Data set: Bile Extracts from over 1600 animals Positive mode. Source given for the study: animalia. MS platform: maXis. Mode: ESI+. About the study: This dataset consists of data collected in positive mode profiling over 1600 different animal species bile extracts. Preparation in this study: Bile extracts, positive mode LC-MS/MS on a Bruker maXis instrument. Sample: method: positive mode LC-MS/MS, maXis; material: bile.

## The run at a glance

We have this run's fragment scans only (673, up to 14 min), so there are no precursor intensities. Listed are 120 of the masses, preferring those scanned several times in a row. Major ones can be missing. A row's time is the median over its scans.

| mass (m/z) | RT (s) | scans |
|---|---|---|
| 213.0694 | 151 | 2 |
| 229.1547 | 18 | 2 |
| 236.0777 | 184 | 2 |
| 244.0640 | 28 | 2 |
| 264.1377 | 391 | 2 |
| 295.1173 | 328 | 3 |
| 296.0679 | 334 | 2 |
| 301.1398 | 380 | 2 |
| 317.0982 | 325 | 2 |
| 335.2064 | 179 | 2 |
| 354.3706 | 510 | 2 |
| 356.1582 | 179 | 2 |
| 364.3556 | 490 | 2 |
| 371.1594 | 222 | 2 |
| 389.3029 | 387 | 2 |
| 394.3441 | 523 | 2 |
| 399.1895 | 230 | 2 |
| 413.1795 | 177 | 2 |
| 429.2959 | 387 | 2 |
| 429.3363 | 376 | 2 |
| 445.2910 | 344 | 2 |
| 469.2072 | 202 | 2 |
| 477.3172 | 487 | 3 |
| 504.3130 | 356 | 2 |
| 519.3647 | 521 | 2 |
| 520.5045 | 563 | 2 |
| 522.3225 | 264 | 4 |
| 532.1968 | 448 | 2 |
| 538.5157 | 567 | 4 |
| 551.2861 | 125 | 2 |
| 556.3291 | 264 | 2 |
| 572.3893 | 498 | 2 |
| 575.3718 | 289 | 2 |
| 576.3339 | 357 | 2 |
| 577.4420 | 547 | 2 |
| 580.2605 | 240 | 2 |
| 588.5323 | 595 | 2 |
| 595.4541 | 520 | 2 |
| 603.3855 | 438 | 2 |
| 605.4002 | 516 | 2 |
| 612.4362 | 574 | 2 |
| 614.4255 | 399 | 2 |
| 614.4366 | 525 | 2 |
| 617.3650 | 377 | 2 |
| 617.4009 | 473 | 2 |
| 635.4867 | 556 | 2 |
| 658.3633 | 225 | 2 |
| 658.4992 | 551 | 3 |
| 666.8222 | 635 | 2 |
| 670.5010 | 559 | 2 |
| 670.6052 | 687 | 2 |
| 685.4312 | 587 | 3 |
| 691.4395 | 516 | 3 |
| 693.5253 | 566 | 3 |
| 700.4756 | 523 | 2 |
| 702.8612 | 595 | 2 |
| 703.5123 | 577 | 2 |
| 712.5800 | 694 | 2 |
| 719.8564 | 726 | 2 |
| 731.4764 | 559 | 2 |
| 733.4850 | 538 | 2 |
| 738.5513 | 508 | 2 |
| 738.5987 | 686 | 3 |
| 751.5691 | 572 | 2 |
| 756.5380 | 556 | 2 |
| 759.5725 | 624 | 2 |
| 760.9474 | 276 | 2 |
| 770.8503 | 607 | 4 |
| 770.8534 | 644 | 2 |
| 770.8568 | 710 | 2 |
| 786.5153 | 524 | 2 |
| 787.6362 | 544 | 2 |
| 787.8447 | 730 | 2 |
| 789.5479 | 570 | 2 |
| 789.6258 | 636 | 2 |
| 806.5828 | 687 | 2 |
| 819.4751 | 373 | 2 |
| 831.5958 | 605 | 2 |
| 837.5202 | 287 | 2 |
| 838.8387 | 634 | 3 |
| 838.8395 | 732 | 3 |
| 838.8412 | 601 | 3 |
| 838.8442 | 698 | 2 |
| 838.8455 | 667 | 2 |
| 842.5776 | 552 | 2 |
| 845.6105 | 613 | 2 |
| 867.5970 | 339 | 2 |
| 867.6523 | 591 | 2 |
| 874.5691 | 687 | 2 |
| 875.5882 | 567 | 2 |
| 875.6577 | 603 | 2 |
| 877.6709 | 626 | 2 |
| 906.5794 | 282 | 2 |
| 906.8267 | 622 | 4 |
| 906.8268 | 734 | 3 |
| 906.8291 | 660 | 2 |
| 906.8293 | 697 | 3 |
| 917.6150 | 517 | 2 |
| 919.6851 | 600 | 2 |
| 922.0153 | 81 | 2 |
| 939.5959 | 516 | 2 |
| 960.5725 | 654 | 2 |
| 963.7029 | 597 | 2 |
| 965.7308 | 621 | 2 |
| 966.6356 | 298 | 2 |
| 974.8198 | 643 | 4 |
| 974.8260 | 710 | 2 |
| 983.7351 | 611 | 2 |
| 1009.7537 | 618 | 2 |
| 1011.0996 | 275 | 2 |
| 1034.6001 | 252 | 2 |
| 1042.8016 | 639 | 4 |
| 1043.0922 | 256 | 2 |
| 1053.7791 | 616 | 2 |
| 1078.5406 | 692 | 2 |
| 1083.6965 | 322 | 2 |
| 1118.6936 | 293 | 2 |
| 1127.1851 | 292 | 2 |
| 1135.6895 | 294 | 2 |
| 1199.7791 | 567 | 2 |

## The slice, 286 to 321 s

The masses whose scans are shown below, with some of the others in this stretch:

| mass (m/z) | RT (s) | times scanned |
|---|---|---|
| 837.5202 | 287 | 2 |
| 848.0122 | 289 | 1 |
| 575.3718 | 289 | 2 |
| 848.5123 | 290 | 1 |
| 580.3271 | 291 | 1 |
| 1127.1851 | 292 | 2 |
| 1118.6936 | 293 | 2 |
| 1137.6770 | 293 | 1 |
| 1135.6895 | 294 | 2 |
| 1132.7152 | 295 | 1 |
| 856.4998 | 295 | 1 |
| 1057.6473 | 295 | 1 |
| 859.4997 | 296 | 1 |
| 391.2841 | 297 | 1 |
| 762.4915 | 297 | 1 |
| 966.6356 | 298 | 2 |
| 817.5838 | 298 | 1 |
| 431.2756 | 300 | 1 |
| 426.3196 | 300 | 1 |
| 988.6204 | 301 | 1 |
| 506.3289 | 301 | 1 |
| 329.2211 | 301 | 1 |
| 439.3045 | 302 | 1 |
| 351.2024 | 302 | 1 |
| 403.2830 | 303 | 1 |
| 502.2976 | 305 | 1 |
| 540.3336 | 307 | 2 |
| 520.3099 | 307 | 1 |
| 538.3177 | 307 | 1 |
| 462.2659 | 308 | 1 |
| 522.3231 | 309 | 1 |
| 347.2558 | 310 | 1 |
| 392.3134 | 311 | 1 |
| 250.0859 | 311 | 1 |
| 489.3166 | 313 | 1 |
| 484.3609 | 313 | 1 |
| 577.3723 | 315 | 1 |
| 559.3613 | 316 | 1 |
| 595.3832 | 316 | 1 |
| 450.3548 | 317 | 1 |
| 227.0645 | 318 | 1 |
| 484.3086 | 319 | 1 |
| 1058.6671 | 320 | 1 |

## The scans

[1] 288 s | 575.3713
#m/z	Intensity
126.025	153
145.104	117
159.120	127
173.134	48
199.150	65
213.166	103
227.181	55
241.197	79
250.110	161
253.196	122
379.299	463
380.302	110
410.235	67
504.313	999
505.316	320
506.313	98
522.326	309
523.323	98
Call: Likely formula C29H51NO7S ([M+NH4]+, ion C29H55N2O7S+). Likely class: Steroids and steroid derivatives.
Ranked candidates for C29H51NO7S [M+NH4]+:
  CC(CCCC(C)C1CCC2C3C(O)CC4CC(O)CCC4(C)C3CC(O)C12C)C(=O)NCCS(=O)(=O)O: 0.47
  none of these: 0.53
Peaks:
  145.104 = C8H17S+
  159.120 = C9H19S+
  213.166 = C13H25S+
  504.313 = C29H46NO4S+
  506.313 = C25H48NO7S+ (loss of C4H7N)
  522.326 = C29H48NO5S+ (loss of 2 H2O + NH3)
  523.323 = C28H47N2O5S+

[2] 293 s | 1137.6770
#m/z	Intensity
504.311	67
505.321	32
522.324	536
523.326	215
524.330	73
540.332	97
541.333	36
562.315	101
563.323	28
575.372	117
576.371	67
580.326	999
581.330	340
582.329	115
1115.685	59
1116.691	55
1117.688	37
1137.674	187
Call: Tentative composition C58H102N2NaO14S2+. Much of the strong signal is not assigned to this ion.

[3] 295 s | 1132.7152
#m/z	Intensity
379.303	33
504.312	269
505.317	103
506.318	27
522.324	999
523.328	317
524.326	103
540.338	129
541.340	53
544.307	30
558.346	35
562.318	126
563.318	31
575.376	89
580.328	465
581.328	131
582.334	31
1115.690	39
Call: Composition C58H106N3O14S2+; not identified further. This ion alone may not settle the call. Much of the strong signal is not assigned to this ion.

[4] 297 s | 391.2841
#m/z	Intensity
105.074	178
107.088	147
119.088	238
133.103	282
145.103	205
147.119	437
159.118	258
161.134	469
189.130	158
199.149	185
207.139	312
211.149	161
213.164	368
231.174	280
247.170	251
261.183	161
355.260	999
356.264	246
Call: [M+H-H2O]+ of cholic acid (C24H40O5); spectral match. CC(CCC(=O)O)C1CCC2C3C(O)CC4CC(O)CCC4(C)C3CC(O)C12C. Belongs to Lipids and lipid-like molecules / Steroids and steroid derivatives.
Peaks:
  145.103 = C11H13+
  159.118 = C12H15+
  161.134 = C12H17+
  189.130 = C13H17O+
  199.149 = C15H19+
  207.139 = C13H19O2+
  211.149 = C16H19+
  213.164 = C16H21+
  231.174 = C16H23O+
  247.170 = C16H23O2+
  261.183 = C17H25O2+
  355.260 = C24H35O2+ (loss of 2 H2O)

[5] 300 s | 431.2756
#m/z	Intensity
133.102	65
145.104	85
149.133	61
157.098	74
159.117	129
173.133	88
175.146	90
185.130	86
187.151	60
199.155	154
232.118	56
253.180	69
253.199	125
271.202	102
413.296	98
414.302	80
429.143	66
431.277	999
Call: Tentative composition C24H40NaO5+. This scan alone may not settle the call.

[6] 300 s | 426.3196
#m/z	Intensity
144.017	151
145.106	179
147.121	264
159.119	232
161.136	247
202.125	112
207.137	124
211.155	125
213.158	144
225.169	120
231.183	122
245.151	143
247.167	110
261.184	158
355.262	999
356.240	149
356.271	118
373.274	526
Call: Likely formula C24H40O5 ([M+NH4]+, ion C24H44NO5+).
Ranked candidates for C24H40O5 [M+NH4]+:
  Muricholic acid, CC(CCC(=O)O)C1CCC2C3C(O)C(O)C4CC(O)CCC4(C)C3CCC12C: 0.28
  cholic acid, CC(CCC(=O)O)C1CCC2C3C(O)CC4CC(O)CCC4(C)C3CC(O)C12C: 0.06
  CC(CCC(=O)O)C1CC(O)C2C3CCC4CC(O)CCC4(C)C3C(O)CC12C: 0.05
  avicholic acid, CC(CCC(=O)O)C1C(O)CC2C3C(O)CC4CC(O)CCC4(C)C3CCC21C: 0.03
  none of these: 0.58
Peaks:
  202.125 = C13H16NO+
  207.137 = C13H19O2+
  355.262 = C24H35O2+
  356.240 = C19H34NO5+ (loss of C5H10)
  373.274 = C24H37O3+ (loss of 2 H2O + NH3)

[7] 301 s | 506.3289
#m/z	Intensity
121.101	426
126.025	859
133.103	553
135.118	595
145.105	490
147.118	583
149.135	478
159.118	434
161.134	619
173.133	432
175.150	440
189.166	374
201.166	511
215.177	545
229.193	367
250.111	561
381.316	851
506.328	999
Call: Likely formula C29H51NO6S ([M+H-2H2O]+, ion C29H48NO4S+).
Ranked candidates for C29H51NO6S [M+H-2H2O]+:
  3alpha,7alpha-dihydroxy-5beta-cholestan-26-oyl taurine, CC(CCCC(C)C1CCC2C3C(O)CC4CC(O)CCC4(C)C3CCC12C)C(=O)NCCS(=O)(=O)O: 0.48
  none of these: 0.52
Peaks:
  121.101 = C9H13+
  133.103 = C7H17S+
  135.118 = C10H15+
  145.105 = C8H17S+
  147.118 = C11H15+
  159.118 = C12H15+
  161.134 = C12H17+
  173.133 = C13H17+
  215.177 = C16H23+
  229.193 = C17H25+
  250.111 = C10H20NO4S+

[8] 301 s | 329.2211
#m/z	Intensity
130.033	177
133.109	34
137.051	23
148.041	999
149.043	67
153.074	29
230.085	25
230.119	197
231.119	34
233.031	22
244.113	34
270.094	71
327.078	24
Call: Tentative composition C20H29N2O2+.
Ranked candidates for C20H28N2O2 [M+H]+:
  2-N,2-N-dicyclohexylbenzene-1,2-dicarboxamide, NC(=O)c1ccccc1C(=O)N(C1CCCCC1)C1CCCCC1: 0.15
  none of these: 0.85
Peaks:
  148.041 = C8H6NO2+
  230.119 = C14H16NO2+ (loss of C6H13N)

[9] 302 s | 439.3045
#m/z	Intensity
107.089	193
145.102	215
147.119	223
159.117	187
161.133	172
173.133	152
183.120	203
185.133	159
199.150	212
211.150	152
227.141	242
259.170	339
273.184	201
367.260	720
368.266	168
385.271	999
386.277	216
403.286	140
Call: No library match. No confident formula. Mass differences fit 2 H2O to 403.286, 3 H2O to 385.271. By mass alone: 159.117 C12H15+.

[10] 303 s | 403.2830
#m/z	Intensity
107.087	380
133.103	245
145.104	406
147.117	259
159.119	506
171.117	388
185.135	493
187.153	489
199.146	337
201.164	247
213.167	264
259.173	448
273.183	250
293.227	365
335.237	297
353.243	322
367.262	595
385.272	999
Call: Likely formula C25H38O4 ([M+H]+, ion C25H39O4+). Likely class: Steroids and steroid derivatives.
Peaks:
  107.087 = C8H11+
  133.103 = C10H13+
  147.117 = C11H15+
  159.119 = C12H15+
  171.117 = C13H15+
  185.135 = C14H17+
  199.146 = C15H19+
  201.164 = C15H21+
  273.183 = C18H25O2+
  293.227 = C22H29+
  335.237 = C24H31O+
  367.262 = C25H35O2+ (loss of 2 H2O)
  385.272 = C25H37O3+ (loss of H2O)

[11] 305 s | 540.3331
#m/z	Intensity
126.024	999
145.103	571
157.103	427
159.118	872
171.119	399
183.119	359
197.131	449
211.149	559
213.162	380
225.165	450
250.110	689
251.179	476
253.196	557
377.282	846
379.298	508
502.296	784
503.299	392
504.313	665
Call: Composition C29H50NO6S+; not identified further. Likely class: Steroids and steroid derivatives.
Peaks:
  145.103 = C8H17S+
  157.103 = C9H17S+
  159.118 = C12H15+
  171.119 = C10H19S+
  183.119 = C11H19S+
  197.131 = C15H17+
  213.162 = C16H21+
  251.179 = C19H23+
  377.282 = C27H37O+
  379.298 = C27H39O+
  504.313 = C29H46NO4S+ (loss of 2 H2O)

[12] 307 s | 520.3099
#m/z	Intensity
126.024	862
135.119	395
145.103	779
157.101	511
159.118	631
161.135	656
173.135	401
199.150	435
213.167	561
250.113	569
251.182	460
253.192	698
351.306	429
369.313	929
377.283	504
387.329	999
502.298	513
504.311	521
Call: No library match. No confident formula. Mass differences fit H2O to 502.298.

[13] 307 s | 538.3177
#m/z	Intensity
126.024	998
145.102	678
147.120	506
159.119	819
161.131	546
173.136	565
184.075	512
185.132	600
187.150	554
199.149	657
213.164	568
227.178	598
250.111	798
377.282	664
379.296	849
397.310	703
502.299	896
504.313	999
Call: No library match. No confident formula. Mass differences fit 2 H2O to 502.299.

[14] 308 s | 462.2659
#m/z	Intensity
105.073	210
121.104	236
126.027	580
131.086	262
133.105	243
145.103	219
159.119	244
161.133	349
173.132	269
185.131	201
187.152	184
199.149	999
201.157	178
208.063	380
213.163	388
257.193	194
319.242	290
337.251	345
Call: Tentative composition C26H40NO4S+.
Peaks:
  105.073 = C5H13S+
  131.086 = C10H11+
  133.105 = C7H17S+
  159.119 = C9H19S+
  161.133 = C12H17+
  173.132 = C13H17+
  185.131 = C14H17+
  187.152 = C11H23S+
  199.149 = C15H19+
  208.063 = C7H14NO4S+
  213.163 = C16H21+
  319.242 = C24H31+
  337.251 = C24H33O+

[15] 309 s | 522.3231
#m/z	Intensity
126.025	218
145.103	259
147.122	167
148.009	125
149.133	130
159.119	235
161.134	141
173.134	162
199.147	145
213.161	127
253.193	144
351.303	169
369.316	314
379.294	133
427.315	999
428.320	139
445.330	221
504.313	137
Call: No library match. No confident formula. Mass differences fit H2O to 504.313. By mass alone: 149.133 C11H17+.

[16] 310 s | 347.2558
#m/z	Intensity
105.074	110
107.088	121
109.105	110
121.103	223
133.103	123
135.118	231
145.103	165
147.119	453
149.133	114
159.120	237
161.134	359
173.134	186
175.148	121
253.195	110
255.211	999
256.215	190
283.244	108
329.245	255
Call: Composition C22H35O3+; not identified further.
Ranked candidates:
  CC1C(=O)OC2CC3C4CCC5CC(O)CCC5(C)C4CCC3(C)C21 as [M+H]+: 0.13
  Dinordeoxycholic acid, CC(C(=O)O)C1CCC2C3CCC4CC(O)CCC4(C)C3CC(O)C12C as [M+H-H2O]+: 0.06
  Bis-nor-chenodeoxycholic-acid, CC(C(=O)O)C1CCC2C3C(O)CC4CC(O)CCC4(C)C3CCC12C as [M+H-H2O]+: 0.04
  none of these: 0.77
Peaks:
  133.103 = C10H13+
  135.118 = C10H15+
  147.119 = C11H15+
  149.133 = C11H17+
  161.134 = C12H17+
  173.134 = C13H17+
  175.148 = C13H19+
  253.195 = C19H25+
  255.211 = C19H27+ (loss of C3H8O3)
  283.244 = C21H31+ (loss of CH2O2 + H2O)
  329.245 = C22H33O2+ (loss of H2O)

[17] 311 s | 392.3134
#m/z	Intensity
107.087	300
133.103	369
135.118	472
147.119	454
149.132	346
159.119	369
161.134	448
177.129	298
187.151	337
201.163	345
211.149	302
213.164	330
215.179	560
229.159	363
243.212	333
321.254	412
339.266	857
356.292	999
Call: Composition C24H42NO3+; not identified further. Likely class: Steroids and steroid derivatives.
Peaks:
  107.087 = C8H11+
  133.103 = C10H13+
  135.118 = C10H15+
  149.132 = C11H17+
  161.134 = C12H17+
  177.129 = C12H17O+
  201.163 = C15H21+
  211.149 = C16H19+
  213.164 = C16H21+
  215.179 = C16H23+
  243.212 = C18H27+
  339.266 = C24H35O+ (loss of 2 H2O + NH3)
  356.292 = C24H38NO+ (loss of 2 H2O)

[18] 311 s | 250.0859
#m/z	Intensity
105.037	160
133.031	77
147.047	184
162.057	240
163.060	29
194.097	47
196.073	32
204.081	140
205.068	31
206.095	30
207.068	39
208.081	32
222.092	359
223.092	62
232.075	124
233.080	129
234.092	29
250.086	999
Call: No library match. Ranked ion formulas (unconfirmed): C8H16N3O4S+, score 0.34. Mass differences fit H2O to 232.075, CO to 222.092, CH2O2 to 204.081.

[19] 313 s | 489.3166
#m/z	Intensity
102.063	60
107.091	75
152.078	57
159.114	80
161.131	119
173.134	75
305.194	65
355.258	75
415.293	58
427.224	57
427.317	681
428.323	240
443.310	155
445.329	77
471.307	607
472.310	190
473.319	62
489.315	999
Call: Likely formula C27H46O6 ([M+Na]+, ion C27H46NaO6+). This scan alone may not settle the call.
Ranked candidates for C27H46O6 [M+Na]+:
  CC(CCC(O)C(C)C(=O)O)C1CCC2C3C(O)CC4CC(O)CCC4(C)C3CC(O)C12C: 0.07
  CC(CCCC(C)(O)C(=O)O)C1CCC2C3C(O)CC4CC(O)CCC4(C)C3CC(O)C12C: 0.05
  none of these: 0.88
Peaks:
  173.134 = C13H17+
  305.194 = C15H29O6+
  355.258 = C22H36NaO2+
  427.317 = C26H44NaO3+ (loss of CH2O3)
  443.310 = C26H44NaO4+ (loss of CH2O2)
  445.329 = C26H46NaO4+ (loss of CO2)
  471.307 = C27H44NaO5+ (loss of H2O)
  489.315 = C27H46NaO6+ (precursor)

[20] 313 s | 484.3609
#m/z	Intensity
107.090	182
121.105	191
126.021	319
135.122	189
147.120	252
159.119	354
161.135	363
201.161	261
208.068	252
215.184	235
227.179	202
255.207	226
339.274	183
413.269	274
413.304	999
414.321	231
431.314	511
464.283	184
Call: Comes out with scan 19, and together they fit one molecule, C27H46O6, as [M+Na]+ there and [M+NH4]+ here. That would make the ion C27H50NO6+.

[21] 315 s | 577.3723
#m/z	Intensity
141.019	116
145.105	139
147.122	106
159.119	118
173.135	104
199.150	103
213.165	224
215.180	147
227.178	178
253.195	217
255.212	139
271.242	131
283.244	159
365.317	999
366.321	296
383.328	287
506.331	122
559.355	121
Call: Tentative composition C33H53O8+. Likely class: Steroids and steroid derivatives.
Peaks:
  141.019 = C6H5O4+
  199.150 = C15H19+
  213.165 = C16H21+
  215.180 = C16H23+
  227.178 = C17H23+
  253.195 = C19H25+
  255.212 = C19H27+
  271.242 = C20H31+
  283.244 = C21H31+
  365.317 = C27H41+
  383.328 = C27H43O+

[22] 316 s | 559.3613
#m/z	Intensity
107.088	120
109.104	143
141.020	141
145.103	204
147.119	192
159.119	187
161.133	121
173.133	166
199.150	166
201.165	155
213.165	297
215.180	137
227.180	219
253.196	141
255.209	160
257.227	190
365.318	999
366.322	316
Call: Composition C33H51O7+; not identified further. Likely class: Steroids and steroid derivatives.
Peaks:
  145.103 = C11H13+
  161.133 = C12H17+
  173.133 = C13H17+
  199.150 = C15H19+
  201.165 = C15H21+
  213.165 = C16H21+
  215.180 = C16H23+
  227.180 = C17H23+
  253.196 = C19H25+
  255.209 = C19H27+
  257.227 = C19H29+
  365.318 = C27H41+

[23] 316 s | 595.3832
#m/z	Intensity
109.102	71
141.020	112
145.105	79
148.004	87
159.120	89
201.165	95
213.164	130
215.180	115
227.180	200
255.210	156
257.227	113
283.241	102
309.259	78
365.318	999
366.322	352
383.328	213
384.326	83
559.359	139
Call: Tentative composition C33H55O9+. Likely class: Steroids and steroid derivatives.
Ranked candidates for C33H56O10 [M+H-H2O]+:
  cholestane-3,7,12,25-tetrol-3-glucuronide, CC(CCCC(C)(C)O)C1CCC2C3C(O)CC4CC(OC5OC(C(=O)O)C(O)C(O)C5O)CCC4(C)C3CC(O)C12C: 0.30
  CC(C)CC(CC(C)C1CCC2C3C(O)CC4CC(O)CCC4(C)C3CC(O)C12C)OC1OC(C(=O)O)C(O)C(O)C1O: 0.04
  none of these: 0.66
Peaks:
  109.102 = C8H13+
  141.020 = C6H5O4+
  201.165 = C15H21+
  213.164 = C16H21+
  215.180 = C16H23+
  227.180 = C17H23+
  255.210 = C19H27+
  257.227 = C19H29+
  283.241 = C21H31+
  309.259 = C23H33+
  365.318 = C27H41+
  383.328 = C27H43O+
  559.359 = C33H51O7+ (loss of 2 H2O)

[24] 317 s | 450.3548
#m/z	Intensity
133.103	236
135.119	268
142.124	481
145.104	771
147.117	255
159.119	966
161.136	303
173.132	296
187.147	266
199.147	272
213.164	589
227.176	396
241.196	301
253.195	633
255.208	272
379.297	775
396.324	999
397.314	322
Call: Composition C27H48NO4+; not identified further. Likely class: Steroids and steroid derivatives.
Peaks:
  142.124 = C8H16NO+
  147.117 = C11H15+
  173.132 = C13H17+
  187.147 = C14H19+
  199.147 = C15H19+
  213.164 = C16H21+
  241.196 = C18H25+
  379.297 = C27H39O+
  397.314 = C27H41O2+ (loss of 2 H2O + NH3)

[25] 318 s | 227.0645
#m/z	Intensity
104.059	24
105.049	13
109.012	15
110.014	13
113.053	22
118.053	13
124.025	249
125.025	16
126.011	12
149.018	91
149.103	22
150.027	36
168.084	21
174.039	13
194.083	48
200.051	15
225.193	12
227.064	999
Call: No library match. Ranked ion formulas (unconfirmed): C9H11N2O5+, score 0.69. If right, neutral C9H10N2O5, [M+H]+. If C9H11N2O5+: assigned product ions: 174.039 C6H8NO5+, 149.018 C3H5N2O5+, 125.025 C6H5O3+, 124.025 C2H6NO5+, 109.012 C2H5O5+. Mass differences fit C6H6 to 149.018.

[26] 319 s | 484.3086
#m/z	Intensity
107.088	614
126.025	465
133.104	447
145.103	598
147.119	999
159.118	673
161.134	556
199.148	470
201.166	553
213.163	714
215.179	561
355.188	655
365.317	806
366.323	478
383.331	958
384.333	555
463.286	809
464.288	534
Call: Tentative composition C26H46NO5S+.
Ranked candidates:
  CC(CCC(=O)O)C1CCC2C3CCC4CC(NCCS(=O)(=O)O)CCC4(C)C3CCC12C as [M+H]+: 0.11
  CC(CCCNCCS(=O)(=O)O)C1CCC2C3C(O)CC4CC(O)CCC4(C)C3CC(O)C12C as [M+H-H2O]+: 0.10
  Taurolithocholic acid, CC(CCC(=O)NCCS(=O)(=O)O)C1CCC2C3CCC4CC(O)CCC4(C)C3CCC12C as [M+H]+: 0.05
  none of these: 0.74
Peaks:
  133.104 = C7H17S+
  145.103 = C8H17S+
  147.119 = C8H19S+
  159.118 = C12H15+
  161.134 = C12H17+
  199.148 = C15H19+
  213.163 = C16H21+
  215.179 = C16H23+
  366.323 = C23H44NS+
  384.333 = C23H46NOS+ (loss of C3O4)

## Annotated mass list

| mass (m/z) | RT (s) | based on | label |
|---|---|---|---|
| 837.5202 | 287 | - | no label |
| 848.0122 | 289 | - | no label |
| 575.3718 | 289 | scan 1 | probably C29H51NO7S [M+NH4]+ |
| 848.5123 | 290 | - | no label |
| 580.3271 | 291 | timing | probably [M+Na]+ of the molecule that gives 575.3718 (C29H51NO7S) |
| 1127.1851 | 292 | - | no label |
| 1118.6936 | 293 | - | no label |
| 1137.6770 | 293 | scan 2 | tentatively C58H102N2NaO14S2+ (the spectrum may be mixed) |
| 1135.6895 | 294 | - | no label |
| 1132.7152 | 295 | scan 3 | probably C58H106N3O14S2+ (the spectrum may be mixed) |
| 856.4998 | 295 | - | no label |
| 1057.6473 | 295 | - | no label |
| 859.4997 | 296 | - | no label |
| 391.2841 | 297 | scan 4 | putatively cholic acid, C24H40O5 [M+H-H2O]+ |
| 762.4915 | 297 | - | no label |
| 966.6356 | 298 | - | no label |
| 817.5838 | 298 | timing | probably [2M+H]+ of the molecule that gives 391.2841 (putatively cholic acid) |
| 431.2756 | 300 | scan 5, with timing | probably [M+Na]+ of the molecule that gives 426.3196 (C24H40O5) |
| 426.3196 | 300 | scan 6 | probably C24H40O5 [M+NH4]+ |
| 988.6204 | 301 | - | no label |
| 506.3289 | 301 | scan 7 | probably C29H51NO6S [M+H-2H2O]+ |
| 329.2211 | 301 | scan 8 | tentatively C20H29N2O2+ |
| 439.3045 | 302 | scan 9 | no label |
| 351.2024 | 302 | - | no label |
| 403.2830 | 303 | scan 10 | probably C25H38O4 [M+H]+ |
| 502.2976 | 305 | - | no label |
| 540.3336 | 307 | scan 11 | C29H50NO6S+ |
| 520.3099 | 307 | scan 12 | no label |
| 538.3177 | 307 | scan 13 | no label |
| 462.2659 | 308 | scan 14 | tentatively C26H40NO4S+ |
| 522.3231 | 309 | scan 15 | no label |
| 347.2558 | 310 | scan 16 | C22H35O3+ |
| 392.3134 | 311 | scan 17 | C24H42NO3+ |
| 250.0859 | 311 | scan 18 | no label |
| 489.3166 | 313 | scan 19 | probably C27H46O6 [M+Na]+ |
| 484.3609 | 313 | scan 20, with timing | probably [M+NH4]+ of the molecule that gives 489.3166 (C27H46O6) |
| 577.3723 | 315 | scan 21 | tentatively C33H53O8+ |
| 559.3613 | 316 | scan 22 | C33H51O7+ |
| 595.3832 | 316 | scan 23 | tentatively C33H55O9+ |
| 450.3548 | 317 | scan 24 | C27H48NO4+ |
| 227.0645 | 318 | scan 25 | no label |
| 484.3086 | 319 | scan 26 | tentatively C26H46NO5S+ |
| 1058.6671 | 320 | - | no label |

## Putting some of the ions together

- At 289 s, 2 masses probably come from one molecule, C29H51NO7S: 575.3718 [M+NH4]+ and 580.3271 [M+Na]+.
- At 297 s, 2 masses probably come from one molecule, putatively cholic acid (C24H40O5): 391.2841 [M+H-H2O]+ and 817.5838 [2M+H]+.
- At 300 s, 2 masses probably come from one molecule, C24H40O5: 426.3196 [M+NH4]+ and 431.2756 [M+Na]+.
- At 313 s, 2 masses probably come from one molecule, C27H46O6: 489.3166 [M+Na]+ and 484.3609 [M+NH4]+.